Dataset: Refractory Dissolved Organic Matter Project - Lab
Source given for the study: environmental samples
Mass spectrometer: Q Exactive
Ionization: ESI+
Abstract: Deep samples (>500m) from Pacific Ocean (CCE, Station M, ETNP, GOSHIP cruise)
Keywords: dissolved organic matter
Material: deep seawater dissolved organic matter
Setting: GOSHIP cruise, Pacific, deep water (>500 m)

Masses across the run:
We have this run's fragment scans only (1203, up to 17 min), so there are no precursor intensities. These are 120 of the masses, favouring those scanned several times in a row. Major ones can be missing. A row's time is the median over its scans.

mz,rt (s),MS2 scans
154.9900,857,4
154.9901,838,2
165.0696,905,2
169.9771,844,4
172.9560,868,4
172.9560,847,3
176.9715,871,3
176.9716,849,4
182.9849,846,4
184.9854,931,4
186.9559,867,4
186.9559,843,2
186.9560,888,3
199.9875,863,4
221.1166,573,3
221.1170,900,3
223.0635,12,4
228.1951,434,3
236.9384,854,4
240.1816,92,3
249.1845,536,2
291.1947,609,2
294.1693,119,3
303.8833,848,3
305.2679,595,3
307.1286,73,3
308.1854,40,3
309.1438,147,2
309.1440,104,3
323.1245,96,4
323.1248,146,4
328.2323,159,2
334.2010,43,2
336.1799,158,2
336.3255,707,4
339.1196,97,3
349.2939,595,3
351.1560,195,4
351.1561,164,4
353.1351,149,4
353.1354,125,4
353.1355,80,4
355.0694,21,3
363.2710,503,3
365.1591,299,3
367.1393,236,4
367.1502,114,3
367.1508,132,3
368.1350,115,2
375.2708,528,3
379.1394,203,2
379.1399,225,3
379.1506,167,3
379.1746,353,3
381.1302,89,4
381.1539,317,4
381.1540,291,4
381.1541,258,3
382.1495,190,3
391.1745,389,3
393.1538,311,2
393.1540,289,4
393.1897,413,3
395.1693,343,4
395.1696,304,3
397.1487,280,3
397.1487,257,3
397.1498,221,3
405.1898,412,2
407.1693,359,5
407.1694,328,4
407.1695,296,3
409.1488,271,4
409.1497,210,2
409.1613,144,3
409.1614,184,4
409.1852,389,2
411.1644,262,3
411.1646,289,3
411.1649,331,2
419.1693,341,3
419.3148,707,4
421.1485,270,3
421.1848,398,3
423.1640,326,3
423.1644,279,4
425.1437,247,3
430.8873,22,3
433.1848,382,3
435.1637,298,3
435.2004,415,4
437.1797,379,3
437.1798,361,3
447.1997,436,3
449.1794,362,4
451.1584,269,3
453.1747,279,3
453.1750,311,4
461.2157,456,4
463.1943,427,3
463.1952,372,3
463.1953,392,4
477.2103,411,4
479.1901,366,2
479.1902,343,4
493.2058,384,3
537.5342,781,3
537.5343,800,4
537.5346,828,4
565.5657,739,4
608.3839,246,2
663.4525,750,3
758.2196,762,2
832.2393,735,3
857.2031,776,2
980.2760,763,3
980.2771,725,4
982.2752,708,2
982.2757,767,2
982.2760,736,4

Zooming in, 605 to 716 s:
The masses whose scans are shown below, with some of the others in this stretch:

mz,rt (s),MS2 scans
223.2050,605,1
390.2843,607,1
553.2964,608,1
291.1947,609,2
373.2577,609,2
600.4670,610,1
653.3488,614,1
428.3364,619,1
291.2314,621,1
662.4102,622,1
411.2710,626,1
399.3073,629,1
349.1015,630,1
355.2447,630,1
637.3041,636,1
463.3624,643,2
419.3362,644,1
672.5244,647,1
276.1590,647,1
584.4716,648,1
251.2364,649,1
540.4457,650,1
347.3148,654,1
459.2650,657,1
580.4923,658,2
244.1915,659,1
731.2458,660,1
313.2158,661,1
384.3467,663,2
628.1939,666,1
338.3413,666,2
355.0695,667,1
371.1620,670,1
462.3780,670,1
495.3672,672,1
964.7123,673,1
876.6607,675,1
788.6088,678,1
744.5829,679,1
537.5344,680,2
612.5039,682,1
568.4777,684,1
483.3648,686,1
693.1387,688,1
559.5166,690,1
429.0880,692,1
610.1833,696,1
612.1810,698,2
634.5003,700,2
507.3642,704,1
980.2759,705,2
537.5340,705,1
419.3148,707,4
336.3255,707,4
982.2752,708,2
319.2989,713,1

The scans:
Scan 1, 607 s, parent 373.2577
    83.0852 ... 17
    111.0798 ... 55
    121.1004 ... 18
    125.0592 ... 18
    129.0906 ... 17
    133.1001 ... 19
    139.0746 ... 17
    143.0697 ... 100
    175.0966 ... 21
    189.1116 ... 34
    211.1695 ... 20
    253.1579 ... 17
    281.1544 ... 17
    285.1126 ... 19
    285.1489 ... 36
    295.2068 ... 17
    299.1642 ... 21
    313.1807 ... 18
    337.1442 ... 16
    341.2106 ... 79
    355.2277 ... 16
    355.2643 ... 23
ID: Tentative composition C20H37O6+. Estimated probability 0.83.
Peaks:
  83.0852 C6H11+
  111.0798 C7H11O+
  121.1004 C9H13+
  125.0592 C7H9O2+
  129.0906 C7H13O2+
  133.1001 C10H13+
  139.0746 C8H11O2+
  143.0697 C7H11O3+
  175.0966 C8H15O4+ (C12H22O2 lost)
  189.1116 C9H17O4+ (C11H20O2 lost)
Possible structures for C20H36O6 [M+H]+ (probability):
  0.20 CCC(CC)COC(=O)C1OC1CCC(C)OC1OC(C)C(O)CC1C
  0.80 other

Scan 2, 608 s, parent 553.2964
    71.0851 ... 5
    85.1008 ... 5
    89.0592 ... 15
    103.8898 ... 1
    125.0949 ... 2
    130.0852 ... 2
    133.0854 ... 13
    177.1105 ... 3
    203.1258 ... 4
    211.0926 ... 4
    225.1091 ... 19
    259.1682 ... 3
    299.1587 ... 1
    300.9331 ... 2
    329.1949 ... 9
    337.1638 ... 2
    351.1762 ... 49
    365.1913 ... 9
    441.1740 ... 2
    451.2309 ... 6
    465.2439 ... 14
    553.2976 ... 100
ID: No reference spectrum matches. Formula: undetermined. Fragments with one fitting formula: 133.0854 C6H13O3+, 89.0592 C4H9O2+, 85.1008 C6H13+, 71.0851 C5H11+. Possible markers: 133.0854 (polyethylene glycol unit), 89.0592 (polyethylene glycol unit).

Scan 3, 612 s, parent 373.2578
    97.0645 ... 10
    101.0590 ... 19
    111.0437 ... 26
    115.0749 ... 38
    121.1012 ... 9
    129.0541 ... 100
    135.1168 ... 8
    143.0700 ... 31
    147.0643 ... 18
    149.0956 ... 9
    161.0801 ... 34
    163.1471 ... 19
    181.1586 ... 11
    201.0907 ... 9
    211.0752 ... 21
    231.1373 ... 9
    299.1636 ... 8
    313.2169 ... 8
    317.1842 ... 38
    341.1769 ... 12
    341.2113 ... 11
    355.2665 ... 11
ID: Tentative composition C20H37O6+. Estimated probability 0.85.
Peaks:
  97.0645 C6H9O+
  101.0590 C5H9O2+
  111.0437 C6H7O2+
  115.0749 C6H11O2+
  121.1012 C9H13+
  129.0541 C6H9O3+
  135.1168 C10H15+
  143.0700 C7H11O3+
  147.0643 C6H11O4+
  149.0956 C10H13O+
  161.0801 C7H13O4+
  163.1471 C12H19+
  181.1586 C12H21O+ (C8H16O5 lost)
  201.0907 C13H13O2+

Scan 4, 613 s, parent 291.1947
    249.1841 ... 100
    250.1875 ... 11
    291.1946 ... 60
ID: Composition C18H27O3+; not identified further. A better scan would help confirm this. Estimated probability 0.98.
Peaks:
  249.1841 C16H25O2+ (C2H2O lost)
  291.1946 C18H27O3+ precursor

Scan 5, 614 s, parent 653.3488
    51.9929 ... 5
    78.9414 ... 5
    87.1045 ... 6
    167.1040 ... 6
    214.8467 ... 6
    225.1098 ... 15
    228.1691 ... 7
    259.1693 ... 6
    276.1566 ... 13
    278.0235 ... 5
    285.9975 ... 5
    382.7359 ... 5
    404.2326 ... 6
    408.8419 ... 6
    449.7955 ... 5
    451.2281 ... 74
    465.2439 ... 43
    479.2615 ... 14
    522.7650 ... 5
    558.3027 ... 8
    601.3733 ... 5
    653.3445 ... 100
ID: Likely formula C32H54O12 ([M+Na]+, ion C32H54NaO12+). A better scan would help confirm this. Estimated probability 0.92.
Peaks:
  167.1040 C8H16NaO2+
  451.2281 C22H36NaO8+
  465.2439 C23H38NaO8+ (C9H16O4 lost)
  558.3027 C28H46O11+•
  653.3445 C32H54NaO12+ precursor

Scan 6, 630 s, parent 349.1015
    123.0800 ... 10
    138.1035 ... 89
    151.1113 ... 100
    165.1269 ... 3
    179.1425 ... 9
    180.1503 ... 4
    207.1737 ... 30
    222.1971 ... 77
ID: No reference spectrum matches. Formula: undetermined. Fragments with one fitting formula: 151.1113 C10H15O+, 123.0800 C8H11O+.

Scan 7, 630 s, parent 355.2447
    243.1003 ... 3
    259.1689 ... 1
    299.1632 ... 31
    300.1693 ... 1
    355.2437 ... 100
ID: Composition C18H36NaO5+; not identified further. Another ion of the same compound would help confirm this.

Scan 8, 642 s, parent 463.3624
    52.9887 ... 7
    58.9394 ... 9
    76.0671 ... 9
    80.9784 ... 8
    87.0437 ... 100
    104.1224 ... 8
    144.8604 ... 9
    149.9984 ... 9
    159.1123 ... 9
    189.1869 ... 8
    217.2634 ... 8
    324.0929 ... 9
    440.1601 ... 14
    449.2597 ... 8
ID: Tentative composition C25H51O7+. A better scan would help confirm this. Estimated probability 0.79.
Peaks:
  87.0437 C4H7O2+

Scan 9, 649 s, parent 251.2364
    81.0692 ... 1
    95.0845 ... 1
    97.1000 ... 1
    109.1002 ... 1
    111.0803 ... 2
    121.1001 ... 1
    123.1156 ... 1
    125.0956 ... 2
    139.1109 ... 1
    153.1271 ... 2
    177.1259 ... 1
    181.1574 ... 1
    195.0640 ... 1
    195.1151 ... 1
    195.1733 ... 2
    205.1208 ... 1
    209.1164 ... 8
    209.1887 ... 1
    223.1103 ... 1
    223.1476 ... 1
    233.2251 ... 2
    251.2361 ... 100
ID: Composition C17H31O+; not identified further. Estimated probability 0.92.
Peaks:
  81.0692 C6H9+ (C11H22O lost)
  95.0845 C7H11+ (C10H20O lost)
  97.1000 C7H13+ (C10H18O lost)
  109.1002 C8H13+ (C9H18O lost)
  111.0803 C7H11O+ (C10H20 lost)
  121.1001 C9H13+ (C8H18O lost)
  123.1156 C9H15+ (C8H16O lost)
  125.0956 C8H13O+ (C9H18 lost)
  139.1109 C9H15O+ (C8H16 lost)
  153.1271 C10H17O+ (C7H14 lost)
  181.1574 C12H21O+ (C5H10 lost)
  195.1733 C13H23O+ (C4H8 lost)
  209.1887 C14H25O+ (C3H6 lost)
  233.2251 C17H29+ (H2O lost)
  251.2361 C17H31O+ precursor

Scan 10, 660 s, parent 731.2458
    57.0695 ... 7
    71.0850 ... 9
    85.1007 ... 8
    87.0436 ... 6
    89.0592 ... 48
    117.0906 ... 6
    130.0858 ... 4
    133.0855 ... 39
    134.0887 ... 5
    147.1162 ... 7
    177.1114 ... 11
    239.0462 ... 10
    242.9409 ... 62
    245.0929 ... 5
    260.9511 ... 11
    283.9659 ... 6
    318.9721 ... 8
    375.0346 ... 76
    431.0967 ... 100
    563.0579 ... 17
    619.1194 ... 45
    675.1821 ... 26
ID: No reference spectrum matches. Formula: undetermined. Losses from the precursor: C4H8 to 675.1821. Fragments with one fitting formula: 147.1162 C11H15+, 133.0855 C6H13O3+, 117.0906 C6H13O2+, 89.0592 C4H9O2+, 87.0436 C4H7O2+, 85.1007 C6H13+, 71.0850 C5H11+, 57.0695 C4H9+. Possible markers: 133.0855 (polyethylene glycol unit), 89.0592 (polyethylene glycol unit).

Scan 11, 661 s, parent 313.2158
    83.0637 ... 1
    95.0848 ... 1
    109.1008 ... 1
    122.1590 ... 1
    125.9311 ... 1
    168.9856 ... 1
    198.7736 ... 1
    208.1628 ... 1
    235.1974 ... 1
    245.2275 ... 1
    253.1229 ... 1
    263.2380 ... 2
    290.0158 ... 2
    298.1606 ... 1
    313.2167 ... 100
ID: Tentative composition C21H29O2+. A better scan would help confirm this.

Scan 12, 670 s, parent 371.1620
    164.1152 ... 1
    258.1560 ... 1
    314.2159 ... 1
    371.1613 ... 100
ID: Likely siloxane background ion. A better scan would help confirm this. Estimated probability 0.93.

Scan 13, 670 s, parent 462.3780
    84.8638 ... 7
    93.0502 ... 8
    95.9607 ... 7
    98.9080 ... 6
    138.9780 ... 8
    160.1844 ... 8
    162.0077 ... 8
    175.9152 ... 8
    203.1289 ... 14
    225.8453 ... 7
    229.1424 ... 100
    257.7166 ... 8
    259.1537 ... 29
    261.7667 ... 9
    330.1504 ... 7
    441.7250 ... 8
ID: Likely formula C25H48O6 ([M+NH4]+, ion C25H52NO6+). Estimated probability 0.90. Likely class: Fatty Acyls. A better scan would help confirm this.
Peaks:
  203.1289 C13H17NO+•
  229.1424 C12H21O4+

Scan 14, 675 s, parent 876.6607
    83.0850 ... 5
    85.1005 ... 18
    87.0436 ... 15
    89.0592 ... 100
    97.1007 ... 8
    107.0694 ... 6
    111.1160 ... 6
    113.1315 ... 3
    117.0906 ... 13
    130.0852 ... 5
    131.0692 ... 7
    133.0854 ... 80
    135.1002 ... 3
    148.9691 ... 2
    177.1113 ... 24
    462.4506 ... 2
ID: Tentatively CCCCCCCCCCCCCCCCOCCOCCOCCOCCOCCOCCOCCOCCOCCOCCOCCOCCOCCOCCO or a related isomer (C44H90O15, [M+NH4]+). Estimated probability 0.52.
Peaks:
  83.0850 C6H11+
  85.1005 C6H13+
  87.0436 C4H7O2+
  89.0592 C4H9O2+
  97.1007 C7H13+
  107.0694 C4H11O3+
  111.1160 C8H15+
  117.0906 C6H13O2+
  131.0692 C6H11O3+
  133.0854 C6H13O3+
  177.1113 C8H17O4+
Possible structures for C44H90O15 [M+NH4]+ (probability):
  0.43 CCCCCCCCCCCCCCCCOCCOCCOCCOCCOCCOCCOCCOCCOCCOCCOCCOCCOCCOCCO
  0.57 other

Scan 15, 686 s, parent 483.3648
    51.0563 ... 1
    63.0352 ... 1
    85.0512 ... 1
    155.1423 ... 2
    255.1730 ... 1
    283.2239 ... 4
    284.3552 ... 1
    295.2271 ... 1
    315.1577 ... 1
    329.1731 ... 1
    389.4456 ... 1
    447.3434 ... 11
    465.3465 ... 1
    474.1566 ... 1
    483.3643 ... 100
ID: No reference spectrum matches. Formula: undetermined. Losses from the precursor: 2 H2O to 447.3434. Fragments with one fitting formula: 155.1423 C10H19O+.

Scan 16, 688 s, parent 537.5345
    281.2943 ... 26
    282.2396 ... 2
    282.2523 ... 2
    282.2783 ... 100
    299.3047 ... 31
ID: Likely N-[2-(hexadecanoylamino)ethyl]hexadecanamide, CCCCCCCCCCCCCCCC(=O)NCCNC(=O)CCCCCCCCCCCCCCC or a close isomer (C34H68N2O2, [M+H]+). Estimated probability 0.73.
Peaks:
  281.2943 C18H37N2+
  282.2783 C18H36NO+
  299.3047 C18H39N2O+

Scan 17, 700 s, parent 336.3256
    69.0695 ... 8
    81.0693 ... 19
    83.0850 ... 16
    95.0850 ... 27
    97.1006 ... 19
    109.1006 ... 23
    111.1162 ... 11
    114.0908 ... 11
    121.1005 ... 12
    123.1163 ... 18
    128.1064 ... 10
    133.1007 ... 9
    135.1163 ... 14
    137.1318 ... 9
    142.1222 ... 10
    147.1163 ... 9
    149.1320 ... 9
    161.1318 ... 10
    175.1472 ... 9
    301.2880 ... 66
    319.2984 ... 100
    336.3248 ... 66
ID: Composition C22H42NO+; not identified further. Estimated probability 0.99.
Peaks:
  69.0695 C5H9+
  81.0693 C6H9+
  83.0850 C6H11+
  95.0850 C7H11+
  97.1006 C7H13+
  109.1006 C8H13+
  111.1162 C8H15+
  114.0908 C6H12NO+
  121.1005 C9H13+
  123.1163 C9H15+
  128.1064 C7H14NO+
  133.1007 C10H13+
  135.1163 C10H15+
  137.1318 C10H17+ (C12H25NO lost)
  142.1222 C8H16NO+ (C14H26 lost)
  147.1163 C11H15+
  149.1320 C11H17+ (C11H25NO lost)
  161.1318 C12H17+
  175.1472 C13H19+
  301.2880 C22H37+ (H2O + NH3 lost)
  319.2984 C22H39O+ (NH3 lost)
  336.3248 C22H42NO+ precursor

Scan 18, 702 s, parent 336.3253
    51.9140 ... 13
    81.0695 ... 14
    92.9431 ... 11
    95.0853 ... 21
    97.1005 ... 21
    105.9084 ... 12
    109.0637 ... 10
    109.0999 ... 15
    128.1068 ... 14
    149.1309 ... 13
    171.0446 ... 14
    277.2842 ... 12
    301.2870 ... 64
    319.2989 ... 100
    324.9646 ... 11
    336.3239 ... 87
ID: Composition C22H42NO+; not identified further. Estimated probability 0.99.
Peaks:
  81.0695 C6H9+
  95.0853 C7H11+
  97.1005 C7H13+
  109.0637 C7H9O+
  109.0999 C8H13+
  128.1068 C7H14NO+
  149.1309 C11H17+ (C11H25NO lost)
  301.2870 C22H37+ (H2O + NH3 lost)
  319.2989 C22H39O+ (NH3 lost)
  336.3239 C22H42NO+ precursor

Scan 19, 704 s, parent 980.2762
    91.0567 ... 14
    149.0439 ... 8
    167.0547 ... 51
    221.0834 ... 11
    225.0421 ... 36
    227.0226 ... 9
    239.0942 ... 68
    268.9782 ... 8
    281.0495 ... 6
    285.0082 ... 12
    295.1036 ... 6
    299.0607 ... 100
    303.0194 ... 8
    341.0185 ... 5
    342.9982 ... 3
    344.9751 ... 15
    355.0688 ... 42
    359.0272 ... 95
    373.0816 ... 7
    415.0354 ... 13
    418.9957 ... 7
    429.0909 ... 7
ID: Likely siloxane background ion. Estimated probability 0.95.

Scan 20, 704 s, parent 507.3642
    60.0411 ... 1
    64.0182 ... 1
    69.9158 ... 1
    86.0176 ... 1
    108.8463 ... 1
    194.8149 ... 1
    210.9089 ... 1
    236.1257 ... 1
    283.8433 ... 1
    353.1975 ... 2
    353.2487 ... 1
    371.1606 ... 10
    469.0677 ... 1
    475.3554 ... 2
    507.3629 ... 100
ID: Tentative composition C28H52NaO6+. A better scan would help confirm this.

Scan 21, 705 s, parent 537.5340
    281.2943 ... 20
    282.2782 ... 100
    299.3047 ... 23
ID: Likely N-[2-(hexadecanoylamino)ethyl]hexadecanamide, CCCCCCCCCCCCCCCC(=O)NCCNC(=O)CCCCCCCCCCCCCCC or a close isomer (C34H68N2O2, [M+H]+). Estimated probability 0.73.
Peaks:
  281.2943 C18H37N2+
  282.2782 C18H36NO+
  299.3047 C18H39N2O+

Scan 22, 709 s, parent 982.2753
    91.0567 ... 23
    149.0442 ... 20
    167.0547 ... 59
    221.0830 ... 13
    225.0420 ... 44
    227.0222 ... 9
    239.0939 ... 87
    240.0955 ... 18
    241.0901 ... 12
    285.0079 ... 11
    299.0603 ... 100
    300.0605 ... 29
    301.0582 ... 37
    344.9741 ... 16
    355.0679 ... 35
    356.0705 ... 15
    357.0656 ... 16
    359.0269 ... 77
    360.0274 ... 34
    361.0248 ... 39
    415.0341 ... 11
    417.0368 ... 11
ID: Likely siloxane background ion. Estimated probability 0.95.

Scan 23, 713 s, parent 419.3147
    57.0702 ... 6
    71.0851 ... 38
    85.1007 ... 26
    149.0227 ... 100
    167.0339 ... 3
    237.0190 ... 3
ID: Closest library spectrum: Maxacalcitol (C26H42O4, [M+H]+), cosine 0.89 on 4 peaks; too weak to name it. Formula candidates: C26H43O4+ 0.89. The first would be C26H42O4 as [M+H]+. Under C26H43O4+: fragments: 149.0227 C8H5O3+, 85.1007 C6H13+, 71.0851 C5H11+, 57.0702 C4H9+.

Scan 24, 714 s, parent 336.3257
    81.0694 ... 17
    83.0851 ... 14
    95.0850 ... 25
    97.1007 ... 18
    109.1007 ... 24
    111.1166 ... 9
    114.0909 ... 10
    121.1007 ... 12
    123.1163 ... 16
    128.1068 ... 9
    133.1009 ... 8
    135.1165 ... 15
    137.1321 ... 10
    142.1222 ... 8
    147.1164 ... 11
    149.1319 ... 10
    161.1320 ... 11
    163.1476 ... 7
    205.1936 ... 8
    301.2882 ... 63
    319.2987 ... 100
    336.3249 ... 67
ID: Composition C22H42NO+; not identified further. Estimated probability 0.99.
Peaks:
  81.0694 C6H9+
  83.0851 C6H11+
  95.0850 C7H11+
  97.1007 C7H13+
  109.1007 C8H13+
  111.1166 C8H15+
  114.0909 C6H12NO+
  121.1007 C9H13+
  123.1163 C9H15+
  128.1068 C7H14NO+
  133.1009 C10H13+
  135.1165 C10H15+
  137.1321 C10H17+ (C12H25NO lost)
  142.1222 C8H16NO+ (C14H26 lost)
  147.1164 C11H15+
  149.1319 C11H17+ (C11H25NO lost)
  161.1320 C12H17+
  163.1476 C12H19+ (C10H23NO lost)
  205.1936 C15H25+ (C7H17NO lost)
  301.2882 C22H37+ (H2O + NH3 lost)
  319.2987 C22H39O+ (NH3 lost)
  336.3249 C22H42NO+ precursor

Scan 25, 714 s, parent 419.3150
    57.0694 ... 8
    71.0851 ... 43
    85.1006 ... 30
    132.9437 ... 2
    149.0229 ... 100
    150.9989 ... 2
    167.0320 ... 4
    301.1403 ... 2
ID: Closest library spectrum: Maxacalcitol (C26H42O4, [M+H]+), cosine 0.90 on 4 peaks; too weak to name it. Formula candidates: C26H43O4+ 0.85. The first would be C26H42O4 as [M+H]+. Under C26H43O4+: assigned product ions: 149.0229 C8H5O3+, 85.1006 C6H13+, 71.0851 C5H11+, 57.0694 C4H9+.

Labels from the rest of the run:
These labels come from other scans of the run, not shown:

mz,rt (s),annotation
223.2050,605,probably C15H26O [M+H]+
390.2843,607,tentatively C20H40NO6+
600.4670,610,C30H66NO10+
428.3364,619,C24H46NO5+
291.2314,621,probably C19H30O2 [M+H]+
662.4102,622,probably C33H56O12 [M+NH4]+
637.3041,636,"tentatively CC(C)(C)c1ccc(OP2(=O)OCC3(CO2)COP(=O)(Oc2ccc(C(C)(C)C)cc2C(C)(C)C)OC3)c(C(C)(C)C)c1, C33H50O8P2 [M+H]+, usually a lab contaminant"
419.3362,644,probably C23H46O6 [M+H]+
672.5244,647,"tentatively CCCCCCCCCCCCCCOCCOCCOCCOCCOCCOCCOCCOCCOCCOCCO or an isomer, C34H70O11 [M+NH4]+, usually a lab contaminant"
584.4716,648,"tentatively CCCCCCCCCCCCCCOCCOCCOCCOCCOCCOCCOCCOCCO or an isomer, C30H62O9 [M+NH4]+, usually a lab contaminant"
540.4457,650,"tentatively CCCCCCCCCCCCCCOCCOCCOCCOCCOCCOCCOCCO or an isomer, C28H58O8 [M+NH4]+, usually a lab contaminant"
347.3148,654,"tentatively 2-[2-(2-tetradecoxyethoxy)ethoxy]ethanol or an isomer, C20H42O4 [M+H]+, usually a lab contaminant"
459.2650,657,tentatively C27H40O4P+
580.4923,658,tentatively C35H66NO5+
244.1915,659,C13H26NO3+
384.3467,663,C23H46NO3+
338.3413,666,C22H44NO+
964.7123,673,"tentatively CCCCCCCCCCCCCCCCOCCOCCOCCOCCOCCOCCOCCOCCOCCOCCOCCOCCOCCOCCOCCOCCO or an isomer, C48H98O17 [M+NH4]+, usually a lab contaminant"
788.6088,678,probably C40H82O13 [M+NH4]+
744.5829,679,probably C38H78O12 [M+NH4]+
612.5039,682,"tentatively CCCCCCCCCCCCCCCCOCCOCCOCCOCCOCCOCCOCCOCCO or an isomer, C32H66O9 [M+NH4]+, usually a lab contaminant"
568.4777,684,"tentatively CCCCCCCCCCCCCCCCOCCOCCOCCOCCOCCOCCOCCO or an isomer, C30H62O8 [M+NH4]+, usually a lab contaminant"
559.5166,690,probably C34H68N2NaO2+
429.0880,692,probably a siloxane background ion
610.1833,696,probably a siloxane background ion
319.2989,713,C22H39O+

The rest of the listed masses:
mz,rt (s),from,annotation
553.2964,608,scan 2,unlabelled
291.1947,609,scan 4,probably C18H27O3+
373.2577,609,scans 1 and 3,tentatively C20H37O6+
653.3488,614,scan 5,probably C32H54O12 [M+Na]+
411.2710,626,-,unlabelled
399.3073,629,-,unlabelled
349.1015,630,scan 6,unlabelled
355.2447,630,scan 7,probably C18H36NaO5+
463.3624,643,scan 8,tentatively C25H51O7+
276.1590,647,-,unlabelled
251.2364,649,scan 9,C17H31O+
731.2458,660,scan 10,unlabelled
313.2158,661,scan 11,tentatively C21H29O2+
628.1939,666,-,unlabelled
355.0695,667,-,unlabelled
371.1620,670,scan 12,probably a siloxane background ion
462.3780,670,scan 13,probably C25H48O6 [M+NH4]+
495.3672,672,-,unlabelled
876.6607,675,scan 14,"tentatively CCCCCCCCCCCCCCCCOCCOCCOCCOCCOCCOCCOCCOCCOCCOCCOCCOCCOCCOCCO or an isomer, C44H90O15 [M+NH4]+, usually a lab contaminant"
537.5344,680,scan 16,"likely N-[2-(hexadecanoylamino)ethyl]hexadecanamide or an isomer, C34H68N2O2 [M+H]+, usually a lab contaminant"
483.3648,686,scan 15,unlabelled
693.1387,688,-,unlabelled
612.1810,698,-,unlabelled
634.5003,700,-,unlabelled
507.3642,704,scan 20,tentatively C28H52NaO6+
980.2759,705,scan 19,probably a siloxane background ion
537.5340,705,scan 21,"likely N-[2-(hexadecanoylamino)ethyl]hexadecanamide or an isomer, C34H68N2O2 [M+H]+, usually a lab contaminant"
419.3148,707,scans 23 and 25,unlabelled
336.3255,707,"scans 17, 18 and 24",C22H42NO+
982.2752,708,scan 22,probably a siloxane background ion